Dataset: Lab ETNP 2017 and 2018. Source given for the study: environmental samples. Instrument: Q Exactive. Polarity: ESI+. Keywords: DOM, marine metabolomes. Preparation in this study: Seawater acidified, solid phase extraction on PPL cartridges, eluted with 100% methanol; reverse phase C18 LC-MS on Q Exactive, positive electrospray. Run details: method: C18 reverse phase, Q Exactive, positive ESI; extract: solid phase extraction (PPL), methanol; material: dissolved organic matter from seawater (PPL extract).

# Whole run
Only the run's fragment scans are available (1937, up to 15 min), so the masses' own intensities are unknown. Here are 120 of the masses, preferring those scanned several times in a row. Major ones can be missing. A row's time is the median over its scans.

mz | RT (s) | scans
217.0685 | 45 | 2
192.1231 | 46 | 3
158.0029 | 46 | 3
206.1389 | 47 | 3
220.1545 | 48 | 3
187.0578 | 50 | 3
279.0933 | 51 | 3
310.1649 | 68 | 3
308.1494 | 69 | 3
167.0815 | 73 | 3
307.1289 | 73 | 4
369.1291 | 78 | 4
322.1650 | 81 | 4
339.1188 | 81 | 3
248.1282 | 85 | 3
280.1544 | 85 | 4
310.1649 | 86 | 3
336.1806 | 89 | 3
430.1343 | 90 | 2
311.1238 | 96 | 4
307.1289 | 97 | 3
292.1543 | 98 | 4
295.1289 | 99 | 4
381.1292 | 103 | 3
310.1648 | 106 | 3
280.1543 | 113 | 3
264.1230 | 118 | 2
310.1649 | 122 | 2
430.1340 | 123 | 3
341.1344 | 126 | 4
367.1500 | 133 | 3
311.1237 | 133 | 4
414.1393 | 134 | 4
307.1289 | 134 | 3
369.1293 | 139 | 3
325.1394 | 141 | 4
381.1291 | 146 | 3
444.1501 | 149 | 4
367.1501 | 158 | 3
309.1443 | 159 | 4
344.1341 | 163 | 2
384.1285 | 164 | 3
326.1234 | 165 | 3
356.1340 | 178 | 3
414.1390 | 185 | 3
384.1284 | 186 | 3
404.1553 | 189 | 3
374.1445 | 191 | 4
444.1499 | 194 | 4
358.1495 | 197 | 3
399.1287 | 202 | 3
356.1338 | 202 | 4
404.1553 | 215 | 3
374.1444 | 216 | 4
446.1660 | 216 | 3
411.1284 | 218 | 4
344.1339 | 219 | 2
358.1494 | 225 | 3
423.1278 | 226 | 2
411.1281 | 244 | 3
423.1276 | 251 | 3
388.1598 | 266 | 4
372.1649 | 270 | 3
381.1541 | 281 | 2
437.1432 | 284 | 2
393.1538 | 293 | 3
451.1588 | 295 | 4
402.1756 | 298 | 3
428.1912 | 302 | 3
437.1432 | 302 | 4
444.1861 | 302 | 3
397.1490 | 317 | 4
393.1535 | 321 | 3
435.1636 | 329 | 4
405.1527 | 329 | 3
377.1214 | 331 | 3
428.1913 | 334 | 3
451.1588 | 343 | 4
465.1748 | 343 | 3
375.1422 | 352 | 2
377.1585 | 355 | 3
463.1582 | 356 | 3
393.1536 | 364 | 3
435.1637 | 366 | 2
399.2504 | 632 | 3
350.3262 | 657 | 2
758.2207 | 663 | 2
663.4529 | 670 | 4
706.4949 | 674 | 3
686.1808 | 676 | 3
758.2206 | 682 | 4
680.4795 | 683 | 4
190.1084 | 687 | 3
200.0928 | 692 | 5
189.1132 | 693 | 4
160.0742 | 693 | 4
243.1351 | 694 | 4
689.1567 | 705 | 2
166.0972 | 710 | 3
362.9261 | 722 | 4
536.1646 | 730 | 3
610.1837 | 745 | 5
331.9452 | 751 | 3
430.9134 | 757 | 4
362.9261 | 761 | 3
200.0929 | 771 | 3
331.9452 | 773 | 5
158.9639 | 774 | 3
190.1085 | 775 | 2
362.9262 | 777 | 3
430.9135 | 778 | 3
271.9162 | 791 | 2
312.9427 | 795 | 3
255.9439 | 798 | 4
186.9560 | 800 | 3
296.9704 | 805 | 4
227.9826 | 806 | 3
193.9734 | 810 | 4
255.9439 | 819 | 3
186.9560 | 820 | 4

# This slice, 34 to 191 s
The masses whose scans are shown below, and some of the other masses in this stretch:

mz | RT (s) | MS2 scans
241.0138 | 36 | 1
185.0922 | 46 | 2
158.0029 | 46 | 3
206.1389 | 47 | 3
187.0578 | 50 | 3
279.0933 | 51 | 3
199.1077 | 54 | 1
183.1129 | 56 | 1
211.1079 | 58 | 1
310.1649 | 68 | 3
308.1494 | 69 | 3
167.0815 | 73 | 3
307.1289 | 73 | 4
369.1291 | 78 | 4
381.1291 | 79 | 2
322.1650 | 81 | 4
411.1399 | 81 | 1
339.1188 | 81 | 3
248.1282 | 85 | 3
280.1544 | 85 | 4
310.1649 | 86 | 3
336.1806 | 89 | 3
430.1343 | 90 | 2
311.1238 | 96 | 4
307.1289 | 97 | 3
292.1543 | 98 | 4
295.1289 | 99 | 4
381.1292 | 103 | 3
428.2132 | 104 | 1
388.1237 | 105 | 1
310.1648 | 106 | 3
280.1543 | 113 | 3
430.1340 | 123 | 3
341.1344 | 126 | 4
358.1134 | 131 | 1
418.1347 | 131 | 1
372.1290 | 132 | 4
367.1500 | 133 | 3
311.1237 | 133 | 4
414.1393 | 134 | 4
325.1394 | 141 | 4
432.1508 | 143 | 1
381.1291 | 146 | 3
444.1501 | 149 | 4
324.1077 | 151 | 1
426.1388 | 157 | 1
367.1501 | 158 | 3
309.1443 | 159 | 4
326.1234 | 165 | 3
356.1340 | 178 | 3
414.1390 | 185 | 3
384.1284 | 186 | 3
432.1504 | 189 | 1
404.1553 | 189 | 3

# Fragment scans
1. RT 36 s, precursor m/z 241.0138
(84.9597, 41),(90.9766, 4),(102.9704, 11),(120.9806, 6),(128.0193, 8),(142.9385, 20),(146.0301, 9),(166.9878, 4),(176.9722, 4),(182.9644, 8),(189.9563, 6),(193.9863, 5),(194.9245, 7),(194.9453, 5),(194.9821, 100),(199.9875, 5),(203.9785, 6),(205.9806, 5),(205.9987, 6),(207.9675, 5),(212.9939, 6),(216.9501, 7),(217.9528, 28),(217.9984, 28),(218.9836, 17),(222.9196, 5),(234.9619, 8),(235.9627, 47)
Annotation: Reads as inorganic or metal-containing ion. (p = 0.80)

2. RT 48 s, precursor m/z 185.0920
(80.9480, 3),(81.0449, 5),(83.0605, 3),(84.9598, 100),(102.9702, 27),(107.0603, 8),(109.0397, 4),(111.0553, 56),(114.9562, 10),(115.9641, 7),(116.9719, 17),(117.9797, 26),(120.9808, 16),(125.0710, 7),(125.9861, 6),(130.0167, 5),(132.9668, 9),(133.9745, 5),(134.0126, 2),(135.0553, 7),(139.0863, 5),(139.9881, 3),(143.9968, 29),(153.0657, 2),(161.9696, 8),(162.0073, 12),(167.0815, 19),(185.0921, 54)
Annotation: Best ion formula, uncertain: C8H13N2O3+. Much of the strong signal is not assigned to this ion.

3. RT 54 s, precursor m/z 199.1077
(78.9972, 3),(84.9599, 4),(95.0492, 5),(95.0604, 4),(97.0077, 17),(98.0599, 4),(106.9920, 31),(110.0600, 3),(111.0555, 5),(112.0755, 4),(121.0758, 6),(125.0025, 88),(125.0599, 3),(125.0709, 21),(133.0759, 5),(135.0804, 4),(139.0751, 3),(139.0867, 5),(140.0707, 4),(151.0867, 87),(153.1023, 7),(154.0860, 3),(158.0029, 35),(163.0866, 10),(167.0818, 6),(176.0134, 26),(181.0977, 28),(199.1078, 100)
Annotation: Best ion formula, uncertain: C9H15N2O3+.

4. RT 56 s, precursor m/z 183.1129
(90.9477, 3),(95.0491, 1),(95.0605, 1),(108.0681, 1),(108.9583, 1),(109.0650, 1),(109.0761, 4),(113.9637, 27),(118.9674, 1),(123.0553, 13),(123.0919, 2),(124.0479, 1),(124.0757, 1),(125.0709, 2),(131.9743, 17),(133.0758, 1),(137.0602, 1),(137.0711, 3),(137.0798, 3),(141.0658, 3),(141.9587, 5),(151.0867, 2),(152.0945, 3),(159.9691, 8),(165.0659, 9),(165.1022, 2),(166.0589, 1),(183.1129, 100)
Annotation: Best ion formula, uncertain: C9H15N2O2+. This ion alone may not settle the call.

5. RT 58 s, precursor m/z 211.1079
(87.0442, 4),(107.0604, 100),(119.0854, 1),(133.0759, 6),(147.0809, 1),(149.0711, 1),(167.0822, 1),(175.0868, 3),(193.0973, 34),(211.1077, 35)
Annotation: Best ion formula, uncertain: C10H15N2O3+. (p = 0.65).
Fragment ions:
211.1077: C10H15N2O3+ (precursor)
193.0973: C10H13N2O2+ loss of H2O
133.0759: C8H9N2+ loss of C2H6O3
107.0604: C6H7N2+

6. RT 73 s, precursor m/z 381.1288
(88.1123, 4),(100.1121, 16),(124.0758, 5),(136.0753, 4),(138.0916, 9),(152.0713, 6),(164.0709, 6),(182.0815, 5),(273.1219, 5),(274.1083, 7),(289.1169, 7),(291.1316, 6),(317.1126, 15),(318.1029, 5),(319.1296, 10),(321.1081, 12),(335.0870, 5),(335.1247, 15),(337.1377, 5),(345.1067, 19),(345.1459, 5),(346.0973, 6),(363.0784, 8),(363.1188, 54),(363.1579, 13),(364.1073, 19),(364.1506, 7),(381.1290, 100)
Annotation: Composition C17H21N2O8+; not identified further. (p = 0.91).
Fragment ions:
381.1290: C17H21N2O8+ (precursor)
363.1188: C17H19N2O7+ loss of H2O
335.1247: C16H19N2O6+ loss of CH2O2
335.0870: C15H15N2O7+ loss of C2H6O
321.1081: C15H17N2O6+ loss of C2H4O2
319.1296: C16H19N2O5+ loss of CH2O3
317.1126: C16H17N2O5+ loss of CH2O2 + H2O
274.1083: C15H16NO4+
182.0815: C9H12NO3+
164.0709: C9H10NO2+
152.0713: C8H10NO2+
138.0916: C8H12NO+
136.0753: C8H10NO+
124.0758: C7H10NO+
100.1121: C6H14N+
88.1123: C5H14N+

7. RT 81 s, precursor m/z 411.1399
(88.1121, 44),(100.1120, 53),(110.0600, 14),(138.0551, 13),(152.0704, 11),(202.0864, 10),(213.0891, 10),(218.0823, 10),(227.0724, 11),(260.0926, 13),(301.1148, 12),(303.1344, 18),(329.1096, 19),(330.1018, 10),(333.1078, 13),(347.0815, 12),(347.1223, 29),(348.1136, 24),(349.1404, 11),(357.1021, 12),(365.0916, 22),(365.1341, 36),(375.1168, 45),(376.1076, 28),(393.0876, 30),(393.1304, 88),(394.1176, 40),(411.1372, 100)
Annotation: Mass differences fit H2O to 393.1304, CH2O2 to 365.1341. Fragments with one fitting formula: 152.0704 C8H10NO2+, 138.0551 C7H8NO2+, 110.0600 C6H8NO+, 100.1120 C6H14N+, 88.1121 C5H14N+. No confident formula. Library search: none.

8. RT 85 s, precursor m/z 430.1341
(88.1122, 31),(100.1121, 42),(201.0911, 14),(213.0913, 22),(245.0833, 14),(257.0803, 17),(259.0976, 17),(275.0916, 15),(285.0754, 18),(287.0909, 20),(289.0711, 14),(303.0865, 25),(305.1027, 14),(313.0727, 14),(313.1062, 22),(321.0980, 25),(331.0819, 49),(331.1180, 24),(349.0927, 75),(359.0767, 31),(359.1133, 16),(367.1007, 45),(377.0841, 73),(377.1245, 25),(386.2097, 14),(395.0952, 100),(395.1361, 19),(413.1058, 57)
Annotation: Composition C18H24NO11+; not identified further.

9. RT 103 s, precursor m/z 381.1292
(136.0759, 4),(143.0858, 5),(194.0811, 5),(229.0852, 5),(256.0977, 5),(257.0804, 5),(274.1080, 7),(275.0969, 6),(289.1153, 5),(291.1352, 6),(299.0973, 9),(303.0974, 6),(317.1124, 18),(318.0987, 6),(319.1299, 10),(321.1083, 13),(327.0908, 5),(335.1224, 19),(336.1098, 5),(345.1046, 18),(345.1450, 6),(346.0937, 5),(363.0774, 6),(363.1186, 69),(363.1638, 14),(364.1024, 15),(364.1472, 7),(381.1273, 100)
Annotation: Composition C17H21N2O8+; not identified further. (p = 0.91).
Fragment ions:
381.1273: C17H21N2O8+ (precursor)
364.1024: C17H18NO8+ loss of NH3
363.1186: C17H19N2O7+ loss of H2O
321.1083: C15H17N2O6+ loss of C2H4O2
317.1124: C16H17N2O5+ loss of CH2O2 + H2O
303.0974: C15H15N2O5+ loss of C2H6O3
274.1080: C15H16NO4+
257.0804: C15H13O4+
256.0977: C15H14NO3+
229.0852: C14H13O3+
194.0811: C10H12NO3+
143.0858: C11H11+
136.0759: C8H10NO+

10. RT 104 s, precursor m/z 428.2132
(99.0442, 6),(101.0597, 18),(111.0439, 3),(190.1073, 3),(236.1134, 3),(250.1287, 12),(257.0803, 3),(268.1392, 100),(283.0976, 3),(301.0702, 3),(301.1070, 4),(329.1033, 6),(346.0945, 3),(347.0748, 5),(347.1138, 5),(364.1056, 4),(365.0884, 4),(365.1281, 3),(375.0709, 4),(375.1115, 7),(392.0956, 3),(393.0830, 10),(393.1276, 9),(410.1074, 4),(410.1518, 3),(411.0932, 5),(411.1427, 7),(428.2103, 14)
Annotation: Fragments with one fitting formula: 101.0597 C5H9O2+, 99.0442 C5H7O2+. No confident formula. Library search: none.

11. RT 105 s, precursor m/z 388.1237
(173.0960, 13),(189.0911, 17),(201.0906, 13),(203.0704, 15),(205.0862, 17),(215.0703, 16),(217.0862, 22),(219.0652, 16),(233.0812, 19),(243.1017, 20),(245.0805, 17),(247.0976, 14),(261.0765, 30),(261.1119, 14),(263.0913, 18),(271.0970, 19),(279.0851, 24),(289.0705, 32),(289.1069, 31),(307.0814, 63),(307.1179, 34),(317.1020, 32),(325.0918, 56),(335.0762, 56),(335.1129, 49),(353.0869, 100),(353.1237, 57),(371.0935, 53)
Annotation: Ion C16H22NO10+, likely [M+NH4]+ of C16H18O10; structure open. (p = 0.92).
Fragment ions:
353.0869: C16H17O9+ loss of H2O + NH3
335.0762: C16H15O8+ loss of 2 H2O + NH3
325.0918: C15H17O8+ loss of CH5NO2
307.0814: C15H15O7+
289.0705: C15H13O6+
263.0913: C14H15O5+
261.1119: C15H17O4+
261.0765: C14H13O5+
245.0805: C14H13O4+
243.1017: C15H15O3+
233.0812: C13H13O4+
219.0652: C12H11O4+
217.0862: C13H13O3+
215.0703: C13H11O3+
205.0862: C12H13O3+
203.0704: C12H11O3+
201.0906: C13H13O2+
189.0911: C12H13O2+
173.0960: C12H13O+

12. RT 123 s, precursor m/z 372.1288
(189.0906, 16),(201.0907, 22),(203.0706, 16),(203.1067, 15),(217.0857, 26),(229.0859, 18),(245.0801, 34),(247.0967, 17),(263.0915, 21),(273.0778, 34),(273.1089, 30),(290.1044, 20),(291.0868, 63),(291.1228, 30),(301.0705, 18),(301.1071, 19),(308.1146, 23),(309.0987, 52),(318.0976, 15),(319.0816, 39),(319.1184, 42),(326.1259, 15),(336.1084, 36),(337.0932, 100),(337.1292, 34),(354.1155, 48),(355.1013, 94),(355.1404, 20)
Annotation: Composition C16H22NO9+; not identified further.

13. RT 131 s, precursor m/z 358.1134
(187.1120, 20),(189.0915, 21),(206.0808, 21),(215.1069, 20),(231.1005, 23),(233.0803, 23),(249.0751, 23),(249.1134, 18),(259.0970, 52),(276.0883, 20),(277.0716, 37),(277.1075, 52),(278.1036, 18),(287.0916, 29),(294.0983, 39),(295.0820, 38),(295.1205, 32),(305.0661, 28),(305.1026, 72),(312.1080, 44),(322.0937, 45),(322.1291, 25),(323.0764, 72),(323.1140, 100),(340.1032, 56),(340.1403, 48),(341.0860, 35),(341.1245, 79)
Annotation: Best ion formula, uncertain: C15H20NO9+.

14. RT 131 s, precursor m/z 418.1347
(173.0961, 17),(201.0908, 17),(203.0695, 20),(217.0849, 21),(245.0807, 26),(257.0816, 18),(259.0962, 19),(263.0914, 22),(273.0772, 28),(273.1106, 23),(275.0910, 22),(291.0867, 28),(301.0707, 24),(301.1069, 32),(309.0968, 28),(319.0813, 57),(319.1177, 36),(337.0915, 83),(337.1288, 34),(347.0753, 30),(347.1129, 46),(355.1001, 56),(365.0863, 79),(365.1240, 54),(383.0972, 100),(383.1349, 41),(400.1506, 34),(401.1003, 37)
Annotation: Best ion formula, uncertain: C17H24NO11+. (p = 0.85).
Fragment ions:
383.0972: C17H19O10+ loss of H2O + NH3
365.0863: C17H17O9+ loss of 2 H2O + NH3
347.0753: C17H15O8+
337.0915: C16H17O8+
319.0813: C16H15O7+
309.0968: C15H17O7+
301.0707: C16H13O6+
291.0867: C15H15O6+
275.0910: C15H15O5+
263.0914: C14H15O5+
259.0962: C15H15O4+
257.0816: C15H13O4+
245.0807: C14H13O4+
203.0695: C12H11O3+
201.0908: C13H13O2+
173.0961: C12H13O+

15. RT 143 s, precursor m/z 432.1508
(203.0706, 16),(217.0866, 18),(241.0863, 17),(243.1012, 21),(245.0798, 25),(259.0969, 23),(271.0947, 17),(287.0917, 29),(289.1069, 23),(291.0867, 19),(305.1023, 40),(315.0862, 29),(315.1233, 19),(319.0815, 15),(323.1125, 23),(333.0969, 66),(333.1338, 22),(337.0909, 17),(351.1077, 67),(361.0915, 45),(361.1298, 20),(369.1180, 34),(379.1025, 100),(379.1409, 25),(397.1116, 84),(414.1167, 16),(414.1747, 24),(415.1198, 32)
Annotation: Ion C18H26NO11+, likely [M+NH4]+ of C18H22O11; structure open. (p = 0.90).
Fragment ions:
414.1167: C18H22O11+•
379.1025: C18H19O9+ loss of 2 H2O + NH3
369.1180: C17H21O9+ loss of CH5NO2
361.0915: C18H17O8+
351.1077: C17H19O8+
337.0909: C16H17O8+
333.0969: C17H17O7+
323.1125: C16H19O7+
319.0815: C16H15O7+
315.0862: C17H15O6+
305.1023: C16H17O6+
291.0867: C15H15O6+
289.1069: C16H17O5+
287.0917: C16H15O5+
259.0969: C15H15O4+
243.1012: C15H15O3+
241.0863: C15H13O3+
217.0866: C13H13O3+
203.0706: C12H11O3+

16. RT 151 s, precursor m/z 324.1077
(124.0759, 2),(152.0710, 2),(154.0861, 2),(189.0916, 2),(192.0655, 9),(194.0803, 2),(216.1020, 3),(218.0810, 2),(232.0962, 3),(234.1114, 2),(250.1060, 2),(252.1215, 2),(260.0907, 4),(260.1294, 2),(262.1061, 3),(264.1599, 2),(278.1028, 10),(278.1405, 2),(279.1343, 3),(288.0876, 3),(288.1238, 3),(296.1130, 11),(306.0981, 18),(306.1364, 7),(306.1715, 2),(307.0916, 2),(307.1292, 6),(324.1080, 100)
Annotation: Composition C15H18NO7+; not identified further. (p = 0.91).
Fragment ions:
324.1080: C15H18NO7+ (precursor)
306.0981: C15H16NO6+ loss of H2O
296.1130: C14H18NO6+ loss of CO
288.0876: C15H14NO5+ loss of 2 H2O
278.1028: C14H16NO5+ loss of CH2O2
232.0962: C13H14NO3+ loss of C2H4O4
218.0810: C12H12NO3+
216.1020: C13H14NO2+
194.0803: C10H12NO3+
192.0655: C10H10NO3+
189.0916: C12H13O2+
154.0861: C8H12NO2+
152.0710: C8H10NO2+
124.0759: C7H10NO+

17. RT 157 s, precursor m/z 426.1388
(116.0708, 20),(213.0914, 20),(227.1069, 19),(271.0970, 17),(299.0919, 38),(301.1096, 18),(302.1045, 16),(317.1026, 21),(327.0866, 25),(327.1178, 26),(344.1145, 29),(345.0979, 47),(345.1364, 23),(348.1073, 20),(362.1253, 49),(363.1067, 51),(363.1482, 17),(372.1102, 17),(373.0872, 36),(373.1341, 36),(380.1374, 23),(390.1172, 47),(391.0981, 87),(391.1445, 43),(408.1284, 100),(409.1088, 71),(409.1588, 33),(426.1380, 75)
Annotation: Composition C19H24NO10+; not identified further. This ion alone may not settle the call.

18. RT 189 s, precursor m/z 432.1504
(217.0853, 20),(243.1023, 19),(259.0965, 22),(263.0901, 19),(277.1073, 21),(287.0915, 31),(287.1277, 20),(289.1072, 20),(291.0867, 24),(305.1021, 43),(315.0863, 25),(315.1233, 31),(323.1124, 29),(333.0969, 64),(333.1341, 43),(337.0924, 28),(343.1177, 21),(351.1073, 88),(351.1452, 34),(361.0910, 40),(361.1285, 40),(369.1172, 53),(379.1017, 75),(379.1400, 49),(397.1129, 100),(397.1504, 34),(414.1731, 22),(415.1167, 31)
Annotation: Ion C18H26NO11+, likely [M+NH4]+ of C18H22O11; structure open. (p = 0.92).
Fragment ions:
397.1129: C18H21O10+ loss of H2O + NH3
379.1017: C18H19O9+ loss of 2 H2O + NH3
369.1172: C17H21O9+ loss of CH5NO2
361.0910: C18H17O8+
351.1073: C17H19O8+
337.0924: C16H17O8+
333.0969: C17H17O7+
323.1124: C16H19O7+
315.0863: C17H15O6+
305.1021: C16H17O6+
291.0867: C15H15O6+
289.1072: C16H17O5+
287.1277: C17H19O4+
287.0915: C16H15O5+
277.1073: C15H17O5+
259.0965: C15H15O4+
243.1023: C15H15O3+
217.0853: C13H13O3+

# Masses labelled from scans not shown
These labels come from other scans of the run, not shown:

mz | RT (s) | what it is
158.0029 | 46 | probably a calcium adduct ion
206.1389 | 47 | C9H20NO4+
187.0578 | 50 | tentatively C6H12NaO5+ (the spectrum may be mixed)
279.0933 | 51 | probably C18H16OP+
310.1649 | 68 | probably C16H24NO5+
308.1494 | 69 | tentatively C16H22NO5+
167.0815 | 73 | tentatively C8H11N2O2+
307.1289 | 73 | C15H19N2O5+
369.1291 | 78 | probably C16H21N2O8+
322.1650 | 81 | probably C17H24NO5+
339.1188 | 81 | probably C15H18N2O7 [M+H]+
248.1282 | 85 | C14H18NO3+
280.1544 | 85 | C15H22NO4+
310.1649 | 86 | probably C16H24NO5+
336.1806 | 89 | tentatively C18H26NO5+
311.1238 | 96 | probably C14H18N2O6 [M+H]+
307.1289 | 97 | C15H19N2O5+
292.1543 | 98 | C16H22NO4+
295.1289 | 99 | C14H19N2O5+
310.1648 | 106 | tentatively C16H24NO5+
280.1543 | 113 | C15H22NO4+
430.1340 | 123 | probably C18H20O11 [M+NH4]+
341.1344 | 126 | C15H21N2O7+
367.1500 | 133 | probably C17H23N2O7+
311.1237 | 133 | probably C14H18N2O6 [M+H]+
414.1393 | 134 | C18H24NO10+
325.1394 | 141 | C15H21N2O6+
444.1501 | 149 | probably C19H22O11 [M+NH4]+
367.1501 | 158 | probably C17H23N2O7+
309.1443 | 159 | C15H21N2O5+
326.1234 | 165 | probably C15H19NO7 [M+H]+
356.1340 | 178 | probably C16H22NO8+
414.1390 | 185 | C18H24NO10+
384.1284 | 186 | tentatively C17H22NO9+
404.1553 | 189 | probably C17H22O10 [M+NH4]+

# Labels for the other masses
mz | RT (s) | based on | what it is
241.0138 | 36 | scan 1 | probably an inorganic or metal-containing ion
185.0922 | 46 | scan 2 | tentatively C8H13N2O3+ (the spectrum may be mixed)
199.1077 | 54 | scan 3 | tentatively C9H15N2O3+
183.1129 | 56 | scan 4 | tentatively C9H15N2O2+
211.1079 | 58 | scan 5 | tentatively C10H15N2O3+
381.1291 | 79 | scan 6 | C17H21N2O8+
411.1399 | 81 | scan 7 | unknown
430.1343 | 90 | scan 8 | probably C18H24NO11+
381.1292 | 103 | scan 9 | C17H21N2O8+
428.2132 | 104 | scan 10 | unknown
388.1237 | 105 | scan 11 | probably C16H18O10 [M+NH4]+
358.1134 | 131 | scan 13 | tentatively C15H20NO9+
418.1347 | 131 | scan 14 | tentatively C17H24NO11+
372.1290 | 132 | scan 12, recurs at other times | probably C16H22NO9+ (perhaps background, or a peak's tail)
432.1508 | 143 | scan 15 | probably C18H22O11 [M+NH4]+
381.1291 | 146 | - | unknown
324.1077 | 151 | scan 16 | C15H18NO7+
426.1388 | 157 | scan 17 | probably C19H24NO10+
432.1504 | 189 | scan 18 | probably C18H22O11 [M+NH4]+